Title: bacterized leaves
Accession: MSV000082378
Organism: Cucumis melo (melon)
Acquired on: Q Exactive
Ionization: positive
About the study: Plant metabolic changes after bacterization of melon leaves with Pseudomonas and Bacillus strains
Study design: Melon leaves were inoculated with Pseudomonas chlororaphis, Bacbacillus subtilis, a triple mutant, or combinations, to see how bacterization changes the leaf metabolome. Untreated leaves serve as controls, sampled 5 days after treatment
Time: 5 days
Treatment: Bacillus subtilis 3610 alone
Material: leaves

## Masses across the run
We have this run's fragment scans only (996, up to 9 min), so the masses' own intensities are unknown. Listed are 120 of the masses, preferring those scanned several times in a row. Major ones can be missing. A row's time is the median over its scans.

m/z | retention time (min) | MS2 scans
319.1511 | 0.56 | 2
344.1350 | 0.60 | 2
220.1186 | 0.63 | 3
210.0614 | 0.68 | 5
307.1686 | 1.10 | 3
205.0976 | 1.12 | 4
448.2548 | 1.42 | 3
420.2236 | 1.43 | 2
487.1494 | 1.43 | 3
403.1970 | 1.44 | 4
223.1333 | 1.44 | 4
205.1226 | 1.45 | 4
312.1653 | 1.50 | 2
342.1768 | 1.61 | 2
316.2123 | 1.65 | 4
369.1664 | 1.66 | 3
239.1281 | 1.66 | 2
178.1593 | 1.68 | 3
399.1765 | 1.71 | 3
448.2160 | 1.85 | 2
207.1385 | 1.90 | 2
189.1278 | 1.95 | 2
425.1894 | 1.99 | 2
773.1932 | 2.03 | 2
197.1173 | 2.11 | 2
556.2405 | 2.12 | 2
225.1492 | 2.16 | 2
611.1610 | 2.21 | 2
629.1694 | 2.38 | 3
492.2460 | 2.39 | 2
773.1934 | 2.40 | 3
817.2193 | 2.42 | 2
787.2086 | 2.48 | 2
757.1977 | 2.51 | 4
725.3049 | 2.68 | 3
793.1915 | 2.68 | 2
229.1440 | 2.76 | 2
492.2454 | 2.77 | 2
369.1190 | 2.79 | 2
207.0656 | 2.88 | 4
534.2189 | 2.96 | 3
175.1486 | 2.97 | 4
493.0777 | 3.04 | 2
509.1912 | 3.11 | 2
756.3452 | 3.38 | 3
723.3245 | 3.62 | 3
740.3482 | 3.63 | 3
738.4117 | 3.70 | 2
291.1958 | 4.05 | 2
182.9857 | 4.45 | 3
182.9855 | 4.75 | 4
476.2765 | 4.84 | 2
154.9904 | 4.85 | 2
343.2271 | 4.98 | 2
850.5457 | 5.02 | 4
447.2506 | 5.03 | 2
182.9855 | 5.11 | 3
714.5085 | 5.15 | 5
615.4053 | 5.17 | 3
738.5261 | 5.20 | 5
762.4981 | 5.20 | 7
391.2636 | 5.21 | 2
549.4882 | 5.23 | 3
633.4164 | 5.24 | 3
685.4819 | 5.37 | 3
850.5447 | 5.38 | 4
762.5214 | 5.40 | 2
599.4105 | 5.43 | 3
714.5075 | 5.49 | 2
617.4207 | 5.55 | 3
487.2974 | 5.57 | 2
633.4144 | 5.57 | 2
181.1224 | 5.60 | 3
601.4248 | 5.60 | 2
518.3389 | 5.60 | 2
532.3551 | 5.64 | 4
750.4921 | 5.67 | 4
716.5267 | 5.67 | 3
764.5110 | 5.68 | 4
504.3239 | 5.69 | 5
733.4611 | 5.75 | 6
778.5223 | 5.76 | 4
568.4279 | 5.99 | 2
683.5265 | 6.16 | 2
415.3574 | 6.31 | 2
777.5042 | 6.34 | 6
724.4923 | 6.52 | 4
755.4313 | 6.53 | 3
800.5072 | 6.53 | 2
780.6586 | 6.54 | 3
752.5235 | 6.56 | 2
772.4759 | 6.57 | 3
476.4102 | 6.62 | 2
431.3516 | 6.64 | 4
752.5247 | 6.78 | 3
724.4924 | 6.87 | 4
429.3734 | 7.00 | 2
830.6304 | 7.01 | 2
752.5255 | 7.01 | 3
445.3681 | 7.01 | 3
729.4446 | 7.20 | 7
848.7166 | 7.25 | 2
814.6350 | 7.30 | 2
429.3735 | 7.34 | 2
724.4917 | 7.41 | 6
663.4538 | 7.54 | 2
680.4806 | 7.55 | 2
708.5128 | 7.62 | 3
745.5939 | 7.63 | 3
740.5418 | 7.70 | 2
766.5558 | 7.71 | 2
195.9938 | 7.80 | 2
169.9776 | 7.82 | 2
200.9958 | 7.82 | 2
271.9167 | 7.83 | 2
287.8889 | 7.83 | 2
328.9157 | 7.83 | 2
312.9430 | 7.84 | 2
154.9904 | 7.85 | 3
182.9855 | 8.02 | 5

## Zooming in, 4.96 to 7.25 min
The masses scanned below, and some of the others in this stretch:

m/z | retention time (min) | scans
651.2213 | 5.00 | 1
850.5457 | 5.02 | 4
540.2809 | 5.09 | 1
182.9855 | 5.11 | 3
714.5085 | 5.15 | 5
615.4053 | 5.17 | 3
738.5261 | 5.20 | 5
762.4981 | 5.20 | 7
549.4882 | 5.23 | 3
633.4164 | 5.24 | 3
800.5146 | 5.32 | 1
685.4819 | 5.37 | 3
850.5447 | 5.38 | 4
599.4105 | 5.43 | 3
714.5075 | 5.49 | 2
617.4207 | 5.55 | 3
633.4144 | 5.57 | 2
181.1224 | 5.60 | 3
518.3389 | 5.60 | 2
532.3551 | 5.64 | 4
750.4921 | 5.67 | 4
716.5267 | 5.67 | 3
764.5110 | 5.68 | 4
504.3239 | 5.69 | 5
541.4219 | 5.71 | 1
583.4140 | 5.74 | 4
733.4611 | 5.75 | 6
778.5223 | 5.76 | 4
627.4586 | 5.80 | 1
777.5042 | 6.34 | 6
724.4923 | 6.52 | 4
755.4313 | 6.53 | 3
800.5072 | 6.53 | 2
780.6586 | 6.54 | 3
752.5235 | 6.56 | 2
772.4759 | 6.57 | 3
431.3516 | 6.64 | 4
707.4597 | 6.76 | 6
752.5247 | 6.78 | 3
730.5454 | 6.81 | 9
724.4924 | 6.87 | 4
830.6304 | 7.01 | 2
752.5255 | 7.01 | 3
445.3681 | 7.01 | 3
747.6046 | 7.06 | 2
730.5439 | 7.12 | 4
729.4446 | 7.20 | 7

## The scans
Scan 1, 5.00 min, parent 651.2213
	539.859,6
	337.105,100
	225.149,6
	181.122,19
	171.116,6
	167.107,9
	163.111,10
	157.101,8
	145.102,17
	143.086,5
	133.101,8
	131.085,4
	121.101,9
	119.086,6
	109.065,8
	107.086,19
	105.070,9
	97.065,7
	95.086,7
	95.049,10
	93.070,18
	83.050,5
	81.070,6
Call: [2M+Na]+ of C18H18O5; best candidate, uncertain: Diethylene glycol dibenzoate, O=C(OCCOCCOC(=O)c1ccccc1)c1ccccc1. Another ion of the same compound would help confirm this. (p = 0.65).
Peaks:
  81.070: C6H9+
  83.050: C5H7O+
  93.070: C7H9+
  95.049: C6H7O+
  95.086: C7H11+
  97.065: C6H9O+
  105.070: C8H9+
  107.086: C8H11+
  109.065: C7H9O+
  119.086: C9H11+
  121.101: C9H13+
  131.085: C10H11+
  133.101: C10H13+
  143.086: C11H11+
  145.102: C11H13+
  157.101: C12H13+
  163.111: C11H15O+
  167.107: C10H15O2+
  171.116: C13H15+
  181.122: C11H17O2+
  225.149: C13H21O3+
  337.105: C18H18NaO5+

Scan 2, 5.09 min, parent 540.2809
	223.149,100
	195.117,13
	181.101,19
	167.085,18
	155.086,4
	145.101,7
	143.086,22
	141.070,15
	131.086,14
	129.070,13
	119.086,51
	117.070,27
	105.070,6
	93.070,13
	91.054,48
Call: Likely formula C27H38O10 ([M+NH4]+, ion C27H42NO10+). (p = 0.85).
Peaks:
  91.054: C7H7+
  93.070: C7H9+
  105.070: C8H9+
  117.070: C9H9+
  119.086: C9H11+
  129.070: C10H9+
  131.086: C10H11+
  141.070: C11H9+
  143.086: C11H11+
  145.101: C11H13+
  155.086: C12H11+
  167.085: C13H11+
  181.101: C14H13+
  195.117: C15H15+
  223.149: C17H19+

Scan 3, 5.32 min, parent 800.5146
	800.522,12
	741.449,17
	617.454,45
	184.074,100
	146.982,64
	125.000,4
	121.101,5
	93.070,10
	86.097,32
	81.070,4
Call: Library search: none. No formula scored well. Small ions: 93.070 C7H9+, 86.097 C5H12N+.

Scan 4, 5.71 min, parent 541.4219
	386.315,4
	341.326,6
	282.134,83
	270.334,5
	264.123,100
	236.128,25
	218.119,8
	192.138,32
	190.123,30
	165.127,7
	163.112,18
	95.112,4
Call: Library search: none. Formula candidates: C30H57N2O6+ 0.85. The first would be C30H53NO6 as [M+NH4]+. Under C30H57N2O6+: assigned product ions: 282.134 C14H20NO5+, 264.123 C14H18NO4+, 236.128 C13H18NO3+, 218.119 C13H16NO2+, 192.138 C12H18NO+, 190.123 C12H16NO+, 165.127 C11H17O+, 163.112 C11H15O+.

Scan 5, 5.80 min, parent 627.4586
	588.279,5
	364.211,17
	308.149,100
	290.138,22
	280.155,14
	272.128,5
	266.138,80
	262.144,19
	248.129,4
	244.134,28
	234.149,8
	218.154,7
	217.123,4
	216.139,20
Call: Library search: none. Formula candidates: C34H63N2O8+ 0.53. Under C34H63N2O8+: fragment formulas: 308.149 C16H22NO5+, 290.138 C16H20NO4+, 280.155 C15H22NO4+, 272.128 C16H18NO3+, 266.138 C14H20NO4+, 262.144 C15H20NO3+, 248.129 C14H18NO3+, 244.134 C15H18NO2+, 234.149 C14H20NO2+, 218.154 C14H20NO+, 217.123 C14H17O2+, 216.139 C14H18NO+.

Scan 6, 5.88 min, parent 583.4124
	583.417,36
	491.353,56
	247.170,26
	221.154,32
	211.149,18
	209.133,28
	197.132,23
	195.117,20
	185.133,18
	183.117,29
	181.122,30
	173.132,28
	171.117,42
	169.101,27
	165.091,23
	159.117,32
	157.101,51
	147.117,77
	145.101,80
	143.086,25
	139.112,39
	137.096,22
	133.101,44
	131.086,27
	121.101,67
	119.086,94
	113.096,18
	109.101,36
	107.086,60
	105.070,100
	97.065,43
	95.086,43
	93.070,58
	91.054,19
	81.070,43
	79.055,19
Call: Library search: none. Formula candidates: C35H55N2O5+ 0.35. Small ions: 173.132 C13H17+, 171.117 C13H15+, 169.101 C13H13+, 159.117 C12H15+, 157.101 C12H13+, 147.117 C11H15+, 145.101 C11H13+, 143.086 C11H11+, 139.112 C9H15O+, 137.096 C9H13O+, 133.101 C10H13+, 131.086 C10H11+, 121.101 C9H13+, 119.086 C9H11+, 113.096 C7H13O+, 109.101 C8H13+, 107.086 C8H11+, 105.070 C8H9+, 97.065 C6H9O+, 95.086 C7H11+, 93.070 C7H9+, 91.054 C7H7+, 81.070 C6H9+, 79.055 C6H7+.

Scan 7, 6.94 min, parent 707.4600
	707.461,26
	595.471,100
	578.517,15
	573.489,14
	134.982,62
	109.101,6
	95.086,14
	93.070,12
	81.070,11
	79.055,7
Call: Likely formula C38H69O8P ([M+Na]+, ion C38H69NaO8P+).

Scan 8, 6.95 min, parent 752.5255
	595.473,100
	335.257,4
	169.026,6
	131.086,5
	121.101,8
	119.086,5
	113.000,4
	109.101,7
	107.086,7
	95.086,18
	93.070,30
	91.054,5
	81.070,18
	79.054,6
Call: Likely formula C42H71O8P ([M+NH4]+, ion C42H75NO8P+). A better scan would help confirm this. (p = 0.74).
Peaks:
  79.054: C6H7+
  81.070: C6H9+
  91.054: C7H7+
  93.070: C7H9+
  95.086: C7H11+
  107.086: C8H11+
  109.101: C8H13+
  113.000: CH6O4P+
  119.086: C9H11+
  121.101: C9H13+
  131.086: C10H11+
  169.026: C4H10O5P+

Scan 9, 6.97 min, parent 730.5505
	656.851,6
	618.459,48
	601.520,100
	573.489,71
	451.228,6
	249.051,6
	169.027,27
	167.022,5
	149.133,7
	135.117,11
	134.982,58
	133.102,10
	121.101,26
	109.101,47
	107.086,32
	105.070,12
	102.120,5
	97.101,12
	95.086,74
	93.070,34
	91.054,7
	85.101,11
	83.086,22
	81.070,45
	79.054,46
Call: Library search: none. Formula candidates: C40H76NO10+ 0.15. Small ions: 149.133 C11H17+, 135.117 C10H15+, 133.102 C10H13+, 121.101 C9H13+, 109.101 C8H13+, 107.086 C8H11+, 105.070 C8H9+, 97.101 C7H13+, 95.086 C7H11+, 93.070 C7H9+, 91.054 C7H7+, 85.101 C6H13+, 83.086 C6H11+, 81.070 C6H9+, 79.054 C6H7+.

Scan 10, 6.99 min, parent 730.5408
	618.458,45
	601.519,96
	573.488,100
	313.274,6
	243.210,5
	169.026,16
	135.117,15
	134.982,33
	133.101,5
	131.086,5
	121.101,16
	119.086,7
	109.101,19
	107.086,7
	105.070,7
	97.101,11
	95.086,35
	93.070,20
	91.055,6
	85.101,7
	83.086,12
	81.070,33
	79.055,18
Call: Tentative composition C40H77NO8P+. (p = 0.77).
Peaks:
  79.055: C6H7+
  81.070: C6H9+
  83.086: C6H11+
  85.101: C6H13+
  91.055: C7H7+
  93.070: C7H9+
  95.086: C7H11+
  97.101: C7H13+
  105.070: C8H9+
  107.086: C8H11+
  109.101: C8H13+
  119.086: C9H11+
  121.101: C9H13+
  131.086: C10H11+
  133.101: C10H13+
  135.117: C10H15+
  169.026: C4H10O5P+
  313.274: C19H37O3+
  573.488: C37H65O4+
  601.519: C39H69O4+

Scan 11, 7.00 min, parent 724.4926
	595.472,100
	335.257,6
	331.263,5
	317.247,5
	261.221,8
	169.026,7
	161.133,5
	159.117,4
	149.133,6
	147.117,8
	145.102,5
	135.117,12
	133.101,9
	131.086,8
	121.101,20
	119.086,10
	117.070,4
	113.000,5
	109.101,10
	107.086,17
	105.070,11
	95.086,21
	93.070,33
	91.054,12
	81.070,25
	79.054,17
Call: Tentative composition C38H72NNaO8P+. Another ion of the same compound would help confirm this. (p = 0.88).
Peaks:
  79.054: C6H7+
  81.070: C6H9+
  91.054: C7H7+
  93.070: C7H9+
  95.086: C7H11+
  105.070: C8H9+
  107.086: C8H11+
  109.101: C8H13+
  117.070: C9H9+
  119.086: C9H11+
  121.101: C9H13+
  131.086: C10H11+
  133.101: C10H13+
  135.117: C10H15+
  145.102: C11H13+
  147.117: C11H15+
  149.133: C11H17+
  159.117: C12H15+
  161.133: C12H17+
  261.221: C18H29O+
  317.247: C21H33O2+
  331.263: C22H35O2+

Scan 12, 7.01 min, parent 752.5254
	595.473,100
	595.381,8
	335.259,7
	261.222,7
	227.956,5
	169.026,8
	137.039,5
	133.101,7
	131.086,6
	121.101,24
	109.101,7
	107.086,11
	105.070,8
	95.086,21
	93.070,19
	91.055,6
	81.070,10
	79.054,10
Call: Likely formula C42H71O8P ([M+NH4]+, ion C42H75NO8P+). A better scan would help confirm this. (p = 0.72).
Peaks:
  79.054: C6H7+
  81.070: C6H9+
  91.055: C7H7+
  93.070: C7H9+
  95.086: C7H11+
  105.070: C8H9+
  107.086: C8H11+
  109.101: C8H13+
  121.101: C9H13+
  131.086: C10H11+
  133.101: C10H13+
  169.026: C4H10O5P+
  261.222: C18H29O+
  335.259: C21H35O3+

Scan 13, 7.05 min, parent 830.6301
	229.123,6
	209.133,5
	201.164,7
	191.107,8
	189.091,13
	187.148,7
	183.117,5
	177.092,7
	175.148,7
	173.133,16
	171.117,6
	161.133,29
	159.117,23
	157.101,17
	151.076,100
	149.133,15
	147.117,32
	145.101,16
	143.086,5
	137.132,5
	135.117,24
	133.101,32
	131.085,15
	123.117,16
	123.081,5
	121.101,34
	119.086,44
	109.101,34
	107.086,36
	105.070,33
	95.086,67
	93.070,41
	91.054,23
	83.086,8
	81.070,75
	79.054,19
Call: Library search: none. No formula scored well. Small ions: 173.133 C13H17+, 171.117 C13H15+, 161.133 C12H17+, 159.117 C12H15+, 157.101 C12H13+, 149.133 C11H17+, 147.117 C11H15+, 145.101 C11H13+, 135.117 C10H15+, 133.101 C10H13+, 131.085 C10H11+, 123.117 C9H15+, 123.081 C8H11O+, 121.101 C9H13+, 119.086 C9H11+, 109.101 C8H13+, 107.086 C8H11+, 105.070 C8H9+, 95.086 C7H11+, 93.070 C7H9+, 91.054 C7H7+, 83.086 C6H11+, 81.070 C6H9+, 79.054 C6H7+.

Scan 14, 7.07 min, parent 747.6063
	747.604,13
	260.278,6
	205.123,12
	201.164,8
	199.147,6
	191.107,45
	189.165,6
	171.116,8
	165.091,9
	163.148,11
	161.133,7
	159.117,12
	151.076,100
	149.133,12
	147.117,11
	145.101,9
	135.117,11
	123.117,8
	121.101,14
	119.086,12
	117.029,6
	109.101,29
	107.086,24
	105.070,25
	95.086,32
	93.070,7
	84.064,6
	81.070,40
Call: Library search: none. Formula candidates: C46H84O5P+ 0.26. Small ions: 163.148 C12H19+, 161.133 C12H17+, 159.117 C12H15+, 149.133 C11H17+, 147.117 C11H15+, 145.101 C11H13+, 135.117 C10H15+, 123.117 C9H15+, 121.101 C9H13+, 119.086 C9H11+, 109.101 C8H13+, 107.086 C8H11+, 105.070 C8H9+, 95.086 C7H11+, 93.070 C7H9+, 81.070 C6H9+.

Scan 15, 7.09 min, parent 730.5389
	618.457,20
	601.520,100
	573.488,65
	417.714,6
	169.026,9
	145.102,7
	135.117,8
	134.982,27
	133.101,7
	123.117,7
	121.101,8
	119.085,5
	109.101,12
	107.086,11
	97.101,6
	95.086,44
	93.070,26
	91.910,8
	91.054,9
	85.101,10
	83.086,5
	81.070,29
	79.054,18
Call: Tentative composition C40H77NO8P+. (p = 0.55).
Peaks:
  79.054: C6H7+
  81.070: C6H9+
  83.086: C6H11+
  85.101: C6H13+
  91.054: C7H7+
  93.070: C7H9+
  95.086: C7H11+
  97.101: C7H13+
  107.086: C8H11+
  109.101: C8H13+
  119.085: C9H11+
  121.101: C9H13+
  123.117: C9H15+
  133.101: C10H13+
  135.117: C10H15+
  145.102: C11H13+
  169.026: C4H10O5P+
  573.488: C37H65O4+
  601.520: C39H69O4+

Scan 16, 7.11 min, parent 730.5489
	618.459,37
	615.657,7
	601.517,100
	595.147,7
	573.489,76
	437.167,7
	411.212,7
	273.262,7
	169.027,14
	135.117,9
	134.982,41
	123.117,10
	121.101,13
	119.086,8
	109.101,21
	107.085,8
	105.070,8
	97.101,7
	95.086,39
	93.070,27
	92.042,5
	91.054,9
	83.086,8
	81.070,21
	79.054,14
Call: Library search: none. No formula scored well. Small ions: 135.117 C10H15+, 123.117 C9H15+, 121.101 C9H13+, 119.086 C9H11+, 109.101 C8H13+, 107.085 C8H11+, 105.070 C8H9+, 97.101 C7H13+, 95.086 C7H11+, 93.070 C7H9+, 91.054 C7H7+, 83.086 C6H11+, 81.070 C6H9+, 79.054 C6H7+.

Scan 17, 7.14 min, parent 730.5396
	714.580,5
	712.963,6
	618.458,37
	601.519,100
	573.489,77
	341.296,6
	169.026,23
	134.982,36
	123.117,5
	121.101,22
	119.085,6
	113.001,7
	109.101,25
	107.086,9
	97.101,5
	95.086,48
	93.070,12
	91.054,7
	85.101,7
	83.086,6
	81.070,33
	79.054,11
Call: Tentative composition C40H77NO8P+. (p = 0.77).
Peaks:
  79.054: C6H7+
  81.070: C6H9+
  83.086: C6H11+
  85.101: C6H13+
  91.054: C7H7+
  93.070: C7H9+
  95.086: C7H11+
  97.101: C7H13+
  107.086: C8H11+
  109.101: C8H13+
  113.001: CH6O4P+
  119.085: C9H11+
  121.101: C9H13+
  123.117: C9H15+
  169.026: C4H10O5P+
  573.489: C37H65O4+
  601.519: C39H69O4+

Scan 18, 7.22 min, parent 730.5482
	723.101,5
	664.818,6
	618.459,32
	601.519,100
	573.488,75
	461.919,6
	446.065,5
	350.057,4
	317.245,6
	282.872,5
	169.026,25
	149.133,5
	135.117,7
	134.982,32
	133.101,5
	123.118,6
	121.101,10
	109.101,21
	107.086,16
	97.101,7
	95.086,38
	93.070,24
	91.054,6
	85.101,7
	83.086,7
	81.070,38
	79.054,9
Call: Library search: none. No formula scored well. Small ions: 149.133 C11H17+, 135.117 C10H15+, 133.101 C10H13+, 121.101 C9H13+, 109.101 C8H13+, 107.086 C8H11+, 97.101 C7H13+, 95.086 C7H11+, 93.070 C7H9+, 91.054 C7H7+, 85.101 C6H13+, 83.086 C6H11+, 81.070 C6H9+, 79.054 C6H7+.

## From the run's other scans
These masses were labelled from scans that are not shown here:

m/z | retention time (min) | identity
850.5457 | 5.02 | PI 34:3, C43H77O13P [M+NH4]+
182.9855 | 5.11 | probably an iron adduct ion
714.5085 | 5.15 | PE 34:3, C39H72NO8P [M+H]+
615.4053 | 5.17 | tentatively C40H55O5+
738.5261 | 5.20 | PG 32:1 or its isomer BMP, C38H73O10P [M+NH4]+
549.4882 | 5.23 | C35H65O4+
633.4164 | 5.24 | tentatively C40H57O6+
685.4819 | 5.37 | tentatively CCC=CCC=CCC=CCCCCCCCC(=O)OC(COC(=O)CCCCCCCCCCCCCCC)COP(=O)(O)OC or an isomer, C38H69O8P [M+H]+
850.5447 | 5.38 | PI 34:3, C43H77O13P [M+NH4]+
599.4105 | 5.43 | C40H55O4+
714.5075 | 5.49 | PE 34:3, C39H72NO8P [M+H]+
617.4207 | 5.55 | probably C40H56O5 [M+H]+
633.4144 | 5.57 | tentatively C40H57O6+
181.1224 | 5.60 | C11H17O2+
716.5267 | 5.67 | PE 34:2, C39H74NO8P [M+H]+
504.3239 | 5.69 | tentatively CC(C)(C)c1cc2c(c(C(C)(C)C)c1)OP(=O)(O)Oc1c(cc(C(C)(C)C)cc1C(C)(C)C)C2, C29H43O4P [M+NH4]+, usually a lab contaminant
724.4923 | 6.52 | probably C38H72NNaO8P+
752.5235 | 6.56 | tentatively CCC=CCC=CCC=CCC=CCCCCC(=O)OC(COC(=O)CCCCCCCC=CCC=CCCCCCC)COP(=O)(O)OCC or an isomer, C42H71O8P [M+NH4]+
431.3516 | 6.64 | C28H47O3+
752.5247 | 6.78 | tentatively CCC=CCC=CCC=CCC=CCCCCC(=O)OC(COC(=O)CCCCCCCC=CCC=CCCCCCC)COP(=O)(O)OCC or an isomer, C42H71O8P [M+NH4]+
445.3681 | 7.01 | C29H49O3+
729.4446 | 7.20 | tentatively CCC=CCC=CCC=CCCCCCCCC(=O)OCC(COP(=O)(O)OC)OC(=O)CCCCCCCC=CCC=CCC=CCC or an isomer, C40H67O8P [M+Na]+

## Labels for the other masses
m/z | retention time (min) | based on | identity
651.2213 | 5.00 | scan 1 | tentatively Diethylene glycol dibenzoate, C18H18O5 [2M+Na]+, usually a lab contaminant
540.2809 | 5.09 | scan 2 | probably C27H38O10 [M+NH4]+
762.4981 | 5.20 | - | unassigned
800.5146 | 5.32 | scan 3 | unassigned
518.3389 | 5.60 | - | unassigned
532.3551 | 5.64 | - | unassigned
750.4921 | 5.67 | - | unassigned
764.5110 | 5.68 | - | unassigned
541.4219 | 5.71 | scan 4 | unassigned
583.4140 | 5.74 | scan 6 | unassigned
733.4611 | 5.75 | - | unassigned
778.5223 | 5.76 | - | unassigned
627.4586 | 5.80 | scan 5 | unassigned
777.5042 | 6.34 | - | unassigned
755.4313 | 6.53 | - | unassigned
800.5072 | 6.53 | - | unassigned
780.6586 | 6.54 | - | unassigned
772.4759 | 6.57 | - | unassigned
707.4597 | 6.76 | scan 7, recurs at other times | probably C38H69O8P [M+Na]+ (perhaps background, or a peak's tail)
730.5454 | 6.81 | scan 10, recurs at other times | tentatively C40H77NO8P+ (perhaps background, or a peak's tail)
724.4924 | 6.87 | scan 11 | tentatively C38H72NNaO8P+
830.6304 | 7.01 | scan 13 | unassigned
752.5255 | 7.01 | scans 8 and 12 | probably C42H71O8P [M+NH4]+
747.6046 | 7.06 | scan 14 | unassigned
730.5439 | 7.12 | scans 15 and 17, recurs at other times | tentatively C40H77NO8P+ (perhaps background, or a peak's tail)